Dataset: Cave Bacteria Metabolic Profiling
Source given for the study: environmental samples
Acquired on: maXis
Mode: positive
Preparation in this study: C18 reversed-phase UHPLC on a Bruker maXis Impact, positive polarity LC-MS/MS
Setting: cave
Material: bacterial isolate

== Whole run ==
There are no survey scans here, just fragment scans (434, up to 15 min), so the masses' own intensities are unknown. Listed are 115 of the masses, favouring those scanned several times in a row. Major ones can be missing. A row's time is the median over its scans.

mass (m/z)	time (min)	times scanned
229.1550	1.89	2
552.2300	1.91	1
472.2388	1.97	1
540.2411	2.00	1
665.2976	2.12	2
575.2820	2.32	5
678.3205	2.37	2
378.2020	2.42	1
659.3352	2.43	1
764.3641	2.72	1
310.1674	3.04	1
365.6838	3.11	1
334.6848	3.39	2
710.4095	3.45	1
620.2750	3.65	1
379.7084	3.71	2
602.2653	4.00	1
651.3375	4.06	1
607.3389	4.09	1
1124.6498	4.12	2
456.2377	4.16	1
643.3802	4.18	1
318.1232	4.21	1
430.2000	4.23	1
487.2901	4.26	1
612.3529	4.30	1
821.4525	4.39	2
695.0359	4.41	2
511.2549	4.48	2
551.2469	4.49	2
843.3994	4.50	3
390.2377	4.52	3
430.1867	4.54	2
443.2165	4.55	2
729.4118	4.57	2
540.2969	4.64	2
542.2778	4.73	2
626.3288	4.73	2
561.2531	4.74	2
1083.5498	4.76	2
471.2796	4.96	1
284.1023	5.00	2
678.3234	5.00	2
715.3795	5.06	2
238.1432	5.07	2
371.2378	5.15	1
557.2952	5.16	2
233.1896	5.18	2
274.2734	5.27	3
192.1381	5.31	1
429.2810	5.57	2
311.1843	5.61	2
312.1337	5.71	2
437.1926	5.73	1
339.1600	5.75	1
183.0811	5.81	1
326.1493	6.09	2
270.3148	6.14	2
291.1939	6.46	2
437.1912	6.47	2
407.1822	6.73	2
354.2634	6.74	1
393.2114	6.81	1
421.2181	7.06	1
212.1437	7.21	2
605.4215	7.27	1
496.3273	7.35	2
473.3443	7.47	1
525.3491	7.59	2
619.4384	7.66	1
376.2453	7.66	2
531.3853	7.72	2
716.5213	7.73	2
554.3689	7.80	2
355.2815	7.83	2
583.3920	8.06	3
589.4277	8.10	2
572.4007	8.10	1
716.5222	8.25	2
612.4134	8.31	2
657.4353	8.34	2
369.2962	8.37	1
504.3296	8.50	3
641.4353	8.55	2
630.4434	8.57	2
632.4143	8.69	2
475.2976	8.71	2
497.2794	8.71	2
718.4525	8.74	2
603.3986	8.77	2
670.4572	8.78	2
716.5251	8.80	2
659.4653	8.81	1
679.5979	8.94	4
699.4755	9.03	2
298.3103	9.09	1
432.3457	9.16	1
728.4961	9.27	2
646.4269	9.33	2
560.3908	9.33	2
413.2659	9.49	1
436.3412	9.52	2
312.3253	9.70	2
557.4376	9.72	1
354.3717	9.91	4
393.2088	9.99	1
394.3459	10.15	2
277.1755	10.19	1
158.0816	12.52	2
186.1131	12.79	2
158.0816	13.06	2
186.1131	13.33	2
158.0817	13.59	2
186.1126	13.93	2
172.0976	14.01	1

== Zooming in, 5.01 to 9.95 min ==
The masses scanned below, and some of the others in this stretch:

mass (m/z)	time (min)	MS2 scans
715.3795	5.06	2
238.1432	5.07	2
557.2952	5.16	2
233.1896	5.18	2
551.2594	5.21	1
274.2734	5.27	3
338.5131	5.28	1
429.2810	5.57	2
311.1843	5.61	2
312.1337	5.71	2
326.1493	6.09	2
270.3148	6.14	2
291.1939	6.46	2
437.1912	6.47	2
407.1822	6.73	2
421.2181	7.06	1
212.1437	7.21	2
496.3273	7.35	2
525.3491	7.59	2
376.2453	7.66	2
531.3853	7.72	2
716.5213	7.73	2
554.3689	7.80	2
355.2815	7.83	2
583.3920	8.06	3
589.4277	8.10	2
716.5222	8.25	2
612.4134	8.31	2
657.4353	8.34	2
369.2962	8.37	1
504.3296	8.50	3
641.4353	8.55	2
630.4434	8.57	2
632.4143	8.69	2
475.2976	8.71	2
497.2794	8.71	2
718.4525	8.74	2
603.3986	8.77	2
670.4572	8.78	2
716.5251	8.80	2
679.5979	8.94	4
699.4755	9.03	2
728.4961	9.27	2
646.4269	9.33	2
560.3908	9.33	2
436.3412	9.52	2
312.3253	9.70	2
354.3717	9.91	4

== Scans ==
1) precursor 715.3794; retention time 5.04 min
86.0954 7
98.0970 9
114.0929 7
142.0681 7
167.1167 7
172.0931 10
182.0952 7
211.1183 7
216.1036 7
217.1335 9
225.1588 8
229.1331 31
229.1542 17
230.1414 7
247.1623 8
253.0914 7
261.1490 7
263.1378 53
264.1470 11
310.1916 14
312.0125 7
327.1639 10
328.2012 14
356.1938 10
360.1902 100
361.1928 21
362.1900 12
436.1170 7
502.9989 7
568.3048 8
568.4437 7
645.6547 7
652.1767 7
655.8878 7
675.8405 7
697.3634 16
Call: By mass alone: 98.0970 C6H12N+, 86.0954 C5H12N+. No formula scored well. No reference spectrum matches.

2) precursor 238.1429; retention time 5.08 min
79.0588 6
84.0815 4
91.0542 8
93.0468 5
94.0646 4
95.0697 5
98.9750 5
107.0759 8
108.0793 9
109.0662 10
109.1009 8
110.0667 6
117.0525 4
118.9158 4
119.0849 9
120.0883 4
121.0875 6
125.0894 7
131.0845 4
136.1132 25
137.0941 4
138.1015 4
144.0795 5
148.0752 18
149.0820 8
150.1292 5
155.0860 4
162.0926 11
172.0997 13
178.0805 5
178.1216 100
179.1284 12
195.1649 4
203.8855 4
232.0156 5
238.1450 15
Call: Best ion formula, uncertain: C13H20NO3+. (p = 0.54).
Assigned peaks:
  84.0815: C5H10N+
  91.0542: C7H7+
  94.0646: C6H8N+
  108.0793: C7H10N+
  109.0662: C7H9O+
  109.1009: C8H13+
  119.0849: C9H11+
  121.0875: C5H13O3+
  131.0845: C10H11+
  136.1132: C9H14N+
  144.0795: C10H10N+
  148.0752: C9H10NO+ loss of C4H10O2
  150.1292: C10H16N+ loss of C3H4O3
  155.0860: C12H11+
  162.0926: C10H12NO+ loss of C3H8O2
  178.1216: C11H16NO+ loss of C2H4O2
  238.1450: C13H20NO3+ (precursor)

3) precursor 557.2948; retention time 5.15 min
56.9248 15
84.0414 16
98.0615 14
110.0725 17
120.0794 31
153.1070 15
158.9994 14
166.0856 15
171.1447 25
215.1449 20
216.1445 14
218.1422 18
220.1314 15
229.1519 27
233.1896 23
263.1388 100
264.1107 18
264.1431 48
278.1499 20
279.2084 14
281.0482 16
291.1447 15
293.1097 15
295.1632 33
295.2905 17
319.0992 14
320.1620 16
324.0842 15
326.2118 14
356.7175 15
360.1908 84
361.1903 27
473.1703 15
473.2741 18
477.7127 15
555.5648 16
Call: Precursor loses C12H20O10 to 233.1896. No formula scored well. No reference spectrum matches.

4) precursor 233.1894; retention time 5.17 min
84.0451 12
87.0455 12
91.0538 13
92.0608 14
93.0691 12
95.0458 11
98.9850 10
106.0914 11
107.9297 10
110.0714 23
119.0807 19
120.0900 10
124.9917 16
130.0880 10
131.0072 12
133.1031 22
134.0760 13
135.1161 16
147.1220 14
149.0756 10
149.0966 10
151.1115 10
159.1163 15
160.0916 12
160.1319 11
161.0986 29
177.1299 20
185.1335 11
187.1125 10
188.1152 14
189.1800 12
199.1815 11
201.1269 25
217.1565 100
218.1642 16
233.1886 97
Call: Best ion formula, uncertain: C16H25O+.

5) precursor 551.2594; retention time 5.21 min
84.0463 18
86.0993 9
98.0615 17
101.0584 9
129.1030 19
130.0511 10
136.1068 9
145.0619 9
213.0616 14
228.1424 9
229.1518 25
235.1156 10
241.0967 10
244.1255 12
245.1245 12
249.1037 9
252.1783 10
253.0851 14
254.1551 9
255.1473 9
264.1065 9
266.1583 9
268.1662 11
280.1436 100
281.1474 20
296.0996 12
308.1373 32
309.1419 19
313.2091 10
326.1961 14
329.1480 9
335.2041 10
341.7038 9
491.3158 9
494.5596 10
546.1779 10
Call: Likely formula C28H34N6O6 ([M+H]+, ion C28H35N6O6+). (p = 0.88). Likely class: Carboxylic acids and derivatives. This scan alone may not settle the call.
Assigned peaks:
  84.0463: C4H6NO+
  98.0615: C5H8NO+
  129.1030: C6H13N2O+
  130.0511: C5H8NO3+
  145.0619: C5H9N2O3+
  213.0616: C7H9N4O4+
  241.0967: C14H13N2O2+
  244.1255: C5H18N5O6+
  245.1245: C9H17N4O4+
  249.1037: C16H13N2O+
  252.1783: C11H26NO5+
  254.1551: C17H20NO+
  268.1662: C13H22N3O3+
  296.0996: C11H14N5O5+

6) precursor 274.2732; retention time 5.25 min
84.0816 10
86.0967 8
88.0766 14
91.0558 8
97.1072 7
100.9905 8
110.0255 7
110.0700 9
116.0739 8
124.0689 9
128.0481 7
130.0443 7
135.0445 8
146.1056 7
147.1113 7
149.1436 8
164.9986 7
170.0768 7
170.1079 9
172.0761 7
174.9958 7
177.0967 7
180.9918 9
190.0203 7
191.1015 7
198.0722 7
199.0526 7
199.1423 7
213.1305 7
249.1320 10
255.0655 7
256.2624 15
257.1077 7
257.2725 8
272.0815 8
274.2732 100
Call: Best ion formula, uncertain: C16H36NO2+.

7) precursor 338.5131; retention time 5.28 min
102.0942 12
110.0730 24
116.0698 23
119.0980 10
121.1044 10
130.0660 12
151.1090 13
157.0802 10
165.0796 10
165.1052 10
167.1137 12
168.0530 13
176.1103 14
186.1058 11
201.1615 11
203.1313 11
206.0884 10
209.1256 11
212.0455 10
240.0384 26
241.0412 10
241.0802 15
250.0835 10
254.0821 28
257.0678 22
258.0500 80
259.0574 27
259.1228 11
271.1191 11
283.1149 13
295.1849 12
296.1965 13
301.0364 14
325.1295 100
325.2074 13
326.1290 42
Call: By mass alone: 116.0698 C5H10NO2+. No formula scored well. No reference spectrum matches.

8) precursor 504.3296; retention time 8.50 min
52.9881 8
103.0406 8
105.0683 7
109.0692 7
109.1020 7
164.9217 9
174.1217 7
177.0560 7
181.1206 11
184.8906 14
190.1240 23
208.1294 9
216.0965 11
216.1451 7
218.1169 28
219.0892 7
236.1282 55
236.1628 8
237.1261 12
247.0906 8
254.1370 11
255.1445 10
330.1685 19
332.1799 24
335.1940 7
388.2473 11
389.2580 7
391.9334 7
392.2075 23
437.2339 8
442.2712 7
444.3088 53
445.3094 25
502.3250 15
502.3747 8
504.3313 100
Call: Likely formula C27H47NO6 ([M+Na]+, ion C27H47NNaO6+). This scan alone may not settle the call. (p = 0.87).
Assigned peaks:
  103.0406: C4H7O3+
  109.1020: C8H13+
  177.0560: C10H9O3+
  190.1240: C12H16NO+
  208.1294: C10H19NNaO2+
  330.1685: C17H25NNaO4+
  332.1799: C17H27NNaO4+
  388.2473: C21H35NNaO4+
  392.2075: C19H31NNaO6+
  444.3088: C25H43NNaO4+ loss of C2H4O2
  504.3313: C27H47NNaO6+ (precursor)

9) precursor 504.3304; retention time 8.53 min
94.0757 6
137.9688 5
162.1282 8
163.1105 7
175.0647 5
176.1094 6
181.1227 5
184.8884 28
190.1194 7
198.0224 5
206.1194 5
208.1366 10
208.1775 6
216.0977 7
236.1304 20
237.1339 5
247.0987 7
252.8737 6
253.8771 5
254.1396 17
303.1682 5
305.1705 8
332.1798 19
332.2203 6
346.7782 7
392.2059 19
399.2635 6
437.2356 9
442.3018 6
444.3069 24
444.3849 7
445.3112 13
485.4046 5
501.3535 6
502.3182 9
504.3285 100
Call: Likely formula C27H47NO6 ([M+Na]+, ion C27H47NNaO6+). This scan alone may not settle the call. (p = 0.82).
Assigned peaks:
  162.1282: C11H16N+
  181.1227: C11H17O2+
  190.1194: C10H17NNaO+
  206.1194: C12H16NO2+
  216.0977: C11H15NNaO2+
  236.1304: C13H18NO3+
  247.0987: C14H15O4+
  254.1396: C13H20NO4+
  305.1705: C16H26NaO4+
  332.1798: C17H27NNaO4+
  392.2059: C19H31NNaO6+
  444.3069: C25H43NNaO4+ loss of C2H4O2
  504.3285: C27H47NNaO6+ (precursor)

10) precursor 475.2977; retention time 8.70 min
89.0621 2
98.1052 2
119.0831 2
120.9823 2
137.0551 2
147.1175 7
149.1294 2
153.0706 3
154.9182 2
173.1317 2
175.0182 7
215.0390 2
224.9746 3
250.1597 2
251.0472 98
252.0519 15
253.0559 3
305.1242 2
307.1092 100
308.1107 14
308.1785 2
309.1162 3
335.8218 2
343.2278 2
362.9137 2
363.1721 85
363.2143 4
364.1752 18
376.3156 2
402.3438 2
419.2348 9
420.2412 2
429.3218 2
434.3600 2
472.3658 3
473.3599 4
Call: Likely formula C28H43O4P ([M+H]+, ion C28H44O4P+). (p = 0.88).
Assigned peaks:
  147.1175: C11H15+
  307.1092: C16H20O4P+
  363.1721: C20H28O4P+
  419.2348: C24H36O4P+ loss of C4H8

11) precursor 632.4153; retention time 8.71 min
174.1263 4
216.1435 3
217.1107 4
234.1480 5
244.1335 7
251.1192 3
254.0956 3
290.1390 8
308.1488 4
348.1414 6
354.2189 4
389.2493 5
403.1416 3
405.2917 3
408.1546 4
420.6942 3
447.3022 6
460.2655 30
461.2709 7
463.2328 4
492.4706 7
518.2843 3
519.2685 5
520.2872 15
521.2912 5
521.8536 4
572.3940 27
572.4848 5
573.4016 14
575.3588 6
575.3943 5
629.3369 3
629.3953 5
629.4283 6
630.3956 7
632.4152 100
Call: Best ion formula, uncertain: C34H59NNaO8+. This scan alone may not settle the call. (p = 0.73).
Assigned peaks:
  348.1414: C16H23NNaO6+
  460.2655: C24H39NNaO6+
  463.2328: C23H36NaO8+
  520.2872: C26H43NNaO8+
  575.3588: C31H52NaO8+ loss of C3H7N
  632.4152: C34H59NNaO8+ (precursor)

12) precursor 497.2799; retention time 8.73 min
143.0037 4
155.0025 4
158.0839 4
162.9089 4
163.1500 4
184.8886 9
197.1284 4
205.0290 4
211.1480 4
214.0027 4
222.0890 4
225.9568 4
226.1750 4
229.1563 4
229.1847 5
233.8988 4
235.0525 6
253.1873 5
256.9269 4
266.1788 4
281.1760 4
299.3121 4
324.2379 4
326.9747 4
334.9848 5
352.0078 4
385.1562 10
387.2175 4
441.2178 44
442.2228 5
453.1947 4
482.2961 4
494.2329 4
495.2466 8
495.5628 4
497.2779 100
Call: Comes out with scan 10, and together they fit one molecule, C28H43O4P, as [M+H]+ there and [M+Na]+ here. [M+Na]+ of C28H43O4P; best candidate, uncertain: bis(2,4-ditert-butylphenyl) hydrogen phosphate, CC(C)(C)c1ccc(OP(=O)(O)Oc2ccc(C(C)(C)C)cc2C(C)(C)C)c(C(C)(C)C)c1. Another ion of the same compound would help confirm this. (p = 0.52).
Assigned peaks:
  163.1500: C12H19+
  385.1562: C20H27NaO4P+
  441.2178: C24H35NaO4P+ loss of C4H8
  497.2779: C28H43NaO4P+ (precursor)

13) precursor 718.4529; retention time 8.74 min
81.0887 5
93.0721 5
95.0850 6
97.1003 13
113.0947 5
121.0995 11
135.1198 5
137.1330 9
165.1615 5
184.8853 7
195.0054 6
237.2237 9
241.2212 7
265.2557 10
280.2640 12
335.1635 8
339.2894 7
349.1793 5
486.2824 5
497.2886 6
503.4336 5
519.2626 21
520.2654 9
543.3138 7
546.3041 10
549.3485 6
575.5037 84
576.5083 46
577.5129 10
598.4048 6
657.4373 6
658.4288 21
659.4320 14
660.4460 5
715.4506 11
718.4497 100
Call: Precursor loses C2H4O2 to 658.4288. By mass alone: 97.1003 C7H13+. No formula scored well. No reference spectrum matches.

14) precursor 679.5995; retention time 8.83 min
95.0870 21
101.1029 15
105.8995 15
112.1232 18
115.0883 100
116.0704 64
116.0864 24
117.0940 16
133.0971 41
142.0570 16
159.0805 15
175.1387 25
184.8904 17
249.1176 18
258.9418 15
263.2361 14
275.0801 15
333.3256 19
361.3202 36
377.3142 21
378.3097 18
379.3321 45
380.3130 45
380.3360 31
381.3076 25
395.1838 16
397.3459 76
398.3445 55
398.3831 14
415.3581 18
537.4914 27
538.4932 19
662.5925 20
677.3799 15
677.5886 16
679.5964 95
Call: Best ion formula, uncertain: C41H79N2O5+. This scan alone may not settle the call. (p = 0.72).
Assigned peaks:
  95.0870: C7H11+
  115.0883: C5H11N2O+
  116.0704: C5H10NO2+
  133.0971: C5H13N2O2+
  159.0805: C11H11O+
  333.3256: C22H41N2+
  361.3202: C23H41N2O+
  377.3142: C23H41N2O2+
  379.3321: C23H43N2O2+
  380.3130: C23H42NO3+
  381.3076: C22H41N2O3+
  397.3459: C23H45N2O3+
  415.3581: C23H47N2O4+
  537.4914: C34H65O4+
  679.5964: C41H79N2O5+ (precursor)
Chance of each structure:
  CCCCCCCCCCCCCCCC(O)CC(=O)OC(CCCCCCCCCCCCCCC)CC(=O)NC(CCCN)C(=O)O as [M+H-H2O]+: 0.24
  CCCCCCCCC=CCCCCCCCC(=O)OC(CCCCCCCCC)CCCCCCCC(=O)NC(CCCN)C(=O)O as [M+H]+: 0.07
  none of these: 0.69

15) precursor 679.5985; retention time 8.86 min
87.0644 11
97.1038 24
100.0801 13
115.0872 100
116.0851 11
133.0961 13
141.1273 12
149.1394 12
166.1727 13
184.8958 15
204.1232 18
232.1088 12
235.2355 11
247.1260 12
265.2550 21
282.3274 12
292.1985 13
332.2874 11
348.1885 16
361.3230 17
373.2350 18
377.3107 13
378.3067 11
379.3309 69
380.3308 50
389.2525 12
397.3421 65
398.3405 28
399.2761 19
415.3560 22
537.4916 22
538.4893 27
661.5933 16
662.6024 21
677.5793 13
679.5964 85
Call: Best ion formula, uncertain: C41H79N2O5+. (p = 0.59).
Assigned peaks:
  115.0872: C5H11N2O+
  133.0961: C5H13N2O2+
  141.1273: C9H17O+
  204.1232: C9H18NO4+
  265.2550: C18H33O+
  361.3230: C23H41N2O+
  373.2350: C23H33O4+
  379.3309: C23H43N2O2+
  397.3421: C23H45N2O3+
  415.3560: C23H47N2O4+
  537.4916: C34H65O4+
  538.4893: C33H64NO4+
  661.5933: C41H77N2O4+ loss of H2O
  679.5964: C41H79N2O5+ (precursor)
Chance of each structure:
  CCCCCCCCCCCCCCCC(O)CC(=O)OC(CCCCCCCCCCCCCCC)CC(=O)NC(CCCN)C(=O)O as [M+H-H2O]+: 0.29
  CCCCCCCCC=CCCCCCCCC(=O)OC(CCCCCCCCC)CCCCCCCC(=O)NC(CCCN)C(=O)O as [M+H]+: 0.03
  none of these: 0.68

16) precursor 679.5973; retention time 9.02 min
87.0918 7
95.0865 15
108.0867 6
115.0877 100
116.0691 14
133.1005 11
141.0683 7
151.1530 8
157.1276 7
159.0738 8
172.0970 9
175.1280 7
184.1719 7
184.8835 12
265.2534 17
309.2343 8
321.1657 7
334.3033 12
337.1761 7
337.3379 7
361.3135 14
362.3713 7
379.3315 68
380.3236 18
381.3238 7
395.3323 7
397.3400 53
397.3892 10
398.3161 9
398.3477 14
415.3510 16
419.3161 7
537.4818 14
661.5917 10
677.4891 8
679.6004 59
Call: Best ion formula, uncertain: C41H79N2O5+. (p = 0.74).
Assigned peaks:
  87.0918: C4H11N2+
  95.0865: C7H11+
  115.0877: C5H11N2O+
  116.0691: C5H10NO2+
  133.1005: C10H13+
  141.0683: C11H9+
  172.0970: C8H14NO3+
  184.1719: C11H22NO+
  265.2534: C18H33O+
  309.2343: C21H29N2+
  361.3135: C24H41O2+
  379.3315: C23H43N2O2+
  397.3400: C23H45N2O3+
  415.3510: C23H47N2O4+
  537.4818: C34H65O4+
  661.5917: C41H77N2O4+ loss of H2O
  679.6004: C41H79N2O5+ (precursor)

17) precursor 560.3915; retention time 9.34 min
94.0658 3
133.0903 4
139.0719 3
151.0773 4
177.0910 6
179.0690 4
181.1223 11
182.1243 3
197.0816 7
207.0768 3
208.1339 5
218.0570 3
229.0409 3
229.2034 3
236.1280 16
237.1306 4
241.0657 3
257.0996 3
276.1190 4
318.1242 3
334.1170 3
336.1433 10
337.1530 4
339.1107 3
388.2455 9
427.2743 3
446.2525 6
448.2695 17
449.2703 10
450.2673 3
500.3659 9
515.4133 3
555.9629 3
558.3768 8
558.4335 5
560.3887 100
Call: Best ion formula, uncertain: C31H55NNaO6+. This scan alone may not settle the call. (p = 0.70).
Assigned peaks:
  94.0658: C6H8N+
  139.0719: C6H12NaO2+
  151.0773: C9H11O2+
  177.0910: C11H13O2+
  181.1223: C11H17O2+
  197.0816: C10H13O4+
  208.1339: C12H18NO2+
  276.1190: C13H19NNaO4+
  336.1433: C15H23NNaO6+
  388.2455: C21H35NNaO4+
  446.2525: C23H37NNaO6+
  448.2695: C23H39NNaO6+
  500.3659: C29H51NNaO4+ loss of C2H4O2
  560.3887: C31H55NNaO6+ (precursor)

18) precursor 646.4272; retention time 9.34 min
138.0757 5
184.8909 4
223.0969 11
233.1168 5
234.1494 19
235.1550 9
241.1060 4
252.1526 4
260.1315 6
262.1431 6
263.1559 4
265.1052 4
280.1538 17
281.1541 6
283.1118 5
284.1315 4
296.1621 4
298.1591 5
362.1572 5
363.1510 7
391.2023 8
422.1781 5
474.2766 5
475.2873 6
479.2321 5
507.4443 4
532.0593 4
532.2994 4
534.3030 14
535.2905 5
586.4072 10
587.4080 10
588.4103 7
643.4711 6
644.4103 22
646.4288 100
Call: Best ion formula, uncertain: C35H61NNaO8+. This scan alone may not settle the call. (p = 0.74).
Assigned peaks:
  138.0757: C4H12NO4+
  362.1572: C17H25NNaO6+
  422.1781: C19H29NNaO8+
  534.3030: C27H45NNaO8+
  586.4072: C33H57NNaO6+ loss of C2H4O2
  646.4288: C35H61NNaO8+ (precursor)

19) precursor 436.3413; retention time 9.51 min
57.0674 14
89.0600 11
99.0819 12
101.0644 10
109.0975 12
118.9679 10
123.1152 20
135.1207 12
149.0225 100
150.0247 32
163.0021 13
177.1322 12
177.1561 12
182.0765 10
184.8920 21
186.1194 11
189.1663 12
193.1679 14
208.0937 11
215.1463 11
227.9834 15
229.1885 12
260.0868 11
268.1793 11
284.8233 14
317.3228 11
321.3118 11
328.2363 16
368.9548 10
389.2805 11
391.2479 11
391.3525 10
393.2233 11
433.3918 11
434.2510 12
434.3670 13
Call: Best ion formula, uncertain: C26H46NO4+. Some main peaks are unassigned, so the spectrum may be mixed.

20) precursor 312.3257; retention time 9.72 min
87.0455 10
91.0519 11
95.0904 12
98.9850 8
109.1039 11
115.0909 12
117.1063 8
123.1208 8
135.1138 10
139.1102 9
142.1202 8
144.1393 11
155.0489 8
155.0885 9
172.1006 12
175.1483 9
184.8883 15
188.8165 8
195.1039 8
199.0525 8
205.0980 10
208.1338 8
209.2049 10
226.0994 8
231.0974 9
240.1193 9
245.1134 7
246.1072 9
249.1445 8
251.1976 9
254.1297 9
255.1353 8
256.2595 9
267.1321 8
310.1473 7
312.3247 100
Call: Best ion formula, uncertain: C20H42NO+. This scan alone may not settle the call.

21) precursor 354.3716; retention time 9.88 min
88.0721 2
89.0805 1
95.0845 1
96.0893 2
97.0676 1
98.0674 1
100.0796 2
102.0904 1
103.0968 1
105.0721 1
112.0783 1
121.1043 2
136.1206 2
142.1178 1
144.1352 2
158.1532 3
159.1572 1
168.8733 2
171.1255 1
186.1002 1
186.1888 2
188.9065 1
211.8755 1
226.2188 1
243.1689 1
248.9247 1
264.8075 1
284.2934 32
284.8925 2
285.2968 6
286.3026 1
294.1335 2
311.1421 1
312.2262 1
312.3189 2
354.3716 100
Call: Likely formula C23H47NO ([M+H]+, ion C23H48NO+). (p = 0.88).
Assigned peaks:
  95.0845: C7H11+
  102.0904: C5H12NO+
  158.1532: C9H20NO+
  226.2188: C14H28NO+
  284.2934: C18H38NO+ loss of C5H10
  354.3716: C23H48NO+ (precursor)
Chance of each structure for C23H47NO [M+H]+:
  amylamine-C18:0, CCCCCCCCCCCCCCCCCC(=O)NCCCCC: 0.10
  N-(3-methylbutyl)octadecanamide, CCCCCCCCCCCCCCCCCC(=O)NCCC(C)C: 0.09
  none of these: 0.81

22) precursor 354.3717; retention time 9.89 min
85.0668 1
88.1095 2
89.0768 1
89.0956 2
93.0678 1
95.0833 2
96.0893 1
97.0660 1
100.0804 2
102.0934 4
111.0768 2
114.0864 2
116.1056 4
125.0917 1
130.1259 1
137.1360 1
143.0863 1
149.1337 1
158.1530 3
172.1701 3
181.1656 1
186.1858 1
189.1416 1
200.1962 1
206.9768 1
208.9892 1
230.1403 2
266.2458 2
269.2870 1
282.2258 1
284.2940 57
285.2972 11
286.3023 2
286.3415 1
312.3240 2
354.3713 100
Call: [M+H]+ of C23H47NO; probably amylamine-C18:0, CCCCCCCCCCCCCCCCCC(=O)NCCCCC or a near isomer. (p = 0.74).
Assigned peaks:
  116.1056: C6H14NO+
  158.1530: C9H20NO+
  172.1701: C10H22NO+
  284.2940: C18H38NO+ loss of C5H10
  312.3240: C20H42NO+ loss of C3H6
  354.3713: C23H48NO+ (precursor)
Chance of each structure for C23H47NO [M+H]+:
  amylamine-C18:0, CCCCCCCCCCCCCCCCCC(=O)NCCCCC: 0.21
  N-(3-methylbutyl)octadecanamide, CCCCCCCCCCCCCCCCCC(=O)NCCC(C)C: 0.08
  none of these: 0.71

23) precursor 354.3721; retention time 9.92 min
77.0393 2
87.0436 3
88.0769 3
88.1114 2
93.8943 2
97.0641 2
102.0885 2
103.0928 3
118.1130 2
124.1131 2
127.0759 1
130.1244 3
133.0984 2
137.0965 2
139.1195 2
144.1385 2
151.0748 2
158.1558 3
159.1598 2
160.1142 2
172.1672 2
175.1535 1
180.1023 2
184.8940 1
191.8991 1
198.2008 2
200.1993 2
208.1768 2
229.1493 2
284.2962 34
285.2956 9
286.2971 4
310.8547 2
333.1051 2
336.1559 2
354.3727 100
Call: [M+H]+ of C23H47NO; probably amylamine-C18:0, CCCCCCCCCCCCCCCCCC(=O)NCCCCC or a near isomer. (p = 0.74).
Assigned peaks:
  88.0769: C4H10NO+
  88.1114: C5H14N+
  97.0641: C6H9O+
  124.1131: C8H14N+
  130.1244: C7H16NO+
  144.1385: C8H18NO+
  158.1558: C9H20NO+
  200.1993: C12H26NO+
  284.2962: C18H38NO+ loss of C5H10
  354.3727: C23H48NO+ (precursor)
Chance of each structure for C23H47NO [M+H]+:
  amylamine-C18:0, CCCCCCCCCCCCCCCCCC(=O)NCCCCC: 0.13
  N-(3-methylbutyl)octadecanamide, CCCCCCCCCCCCCCCCCC(=O)NCCC(C)C: 0.08
  N-undecyldodecanamide, CCCCCCCCCCCNC(=O)CCCCCCCCCCC: 0.04
  none of these: 0.75

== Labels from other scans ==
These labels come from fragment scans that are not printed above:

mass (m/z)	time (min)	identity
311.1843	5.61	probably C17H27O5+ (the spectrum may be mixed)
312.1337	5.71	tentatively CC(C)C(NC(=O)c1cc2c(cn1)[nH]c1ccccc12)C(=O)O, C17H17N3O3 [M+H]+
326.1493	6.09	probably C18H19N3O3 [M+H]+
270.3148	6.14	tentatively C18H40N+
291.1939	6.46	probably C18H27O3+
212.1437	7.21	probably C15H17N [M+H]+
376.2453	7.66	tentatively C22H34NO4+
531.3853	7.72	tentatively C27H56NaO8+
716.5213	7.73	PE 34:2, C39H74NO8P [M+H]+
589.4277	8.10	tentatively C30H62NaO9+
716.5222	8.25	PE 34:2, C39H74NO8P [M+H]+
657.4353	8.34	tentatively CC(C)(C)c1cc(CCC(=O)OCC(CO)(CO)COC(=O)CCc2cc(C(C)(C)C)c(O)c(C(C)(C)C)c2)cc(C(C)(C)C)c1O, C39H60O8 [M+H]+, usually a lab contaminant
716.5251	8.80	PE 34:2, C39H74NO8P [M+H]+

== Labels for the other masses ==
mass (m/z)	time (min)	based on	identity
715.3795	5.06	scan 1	no label
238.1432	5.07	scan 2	tentatively C13H20NO3+
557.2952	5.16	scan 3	no label
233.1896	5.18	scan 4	tentatively C16H25O+
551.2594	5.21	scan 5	probably C28H34N6O6 [M+H]+
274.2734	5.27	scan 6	tentatively C16H36NO2+
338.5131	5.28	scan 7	no label
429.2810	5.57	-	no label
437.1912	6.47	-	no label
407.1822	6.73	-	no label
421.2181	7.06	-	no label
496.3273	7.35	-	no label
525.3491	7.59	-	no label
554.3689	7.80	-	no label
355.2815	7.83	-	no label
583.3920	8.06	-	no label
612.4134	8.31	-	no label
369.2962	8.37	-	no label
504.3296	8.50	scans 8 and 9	probably C27H47NO6 [M+Na]+
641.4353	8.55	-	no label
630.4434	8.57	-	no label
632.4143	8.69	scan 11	tentatively C34H59NNaO8+
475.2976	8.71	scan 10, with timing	probably [M+H]+ of the molecule that gives 497.2794 (C28H43O4P), usually a lab contaminant
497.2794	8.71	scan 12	tentatively bis(2,4-ditert-butylphenyl) hydrogen phosphate, C28H43O4P [M+Na]+, usually a lab contaminant
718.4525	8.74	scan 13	no label
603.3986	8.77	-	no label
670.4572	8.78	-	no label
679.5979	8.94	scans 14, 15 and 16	tentatively C41H79N2O5+
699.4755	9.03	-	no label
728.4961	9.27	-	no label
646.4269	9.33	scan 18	tentatively C35H61NNaO8+
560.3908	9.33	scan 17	tentatively C31H55NNaO6+
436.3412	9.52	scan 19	tentatively C26H46NO4+ (the spectrum may be mixed)
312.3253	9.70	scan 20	tentatively C20H42NO+
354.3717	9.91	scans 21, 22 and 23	likely amylamine-C18:0 or an isomer, C23H47NO [M+H]+

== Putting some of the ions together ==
- At 8.71 min, 2 masses probably come from one molecule, tentatively bis(2,4-ditert-butylphenyl) hydrogen phosphate (C28H43O4P), usually a lab contaminant: 497.2794 [M+Na]+ and 475.2976 [M+H]+.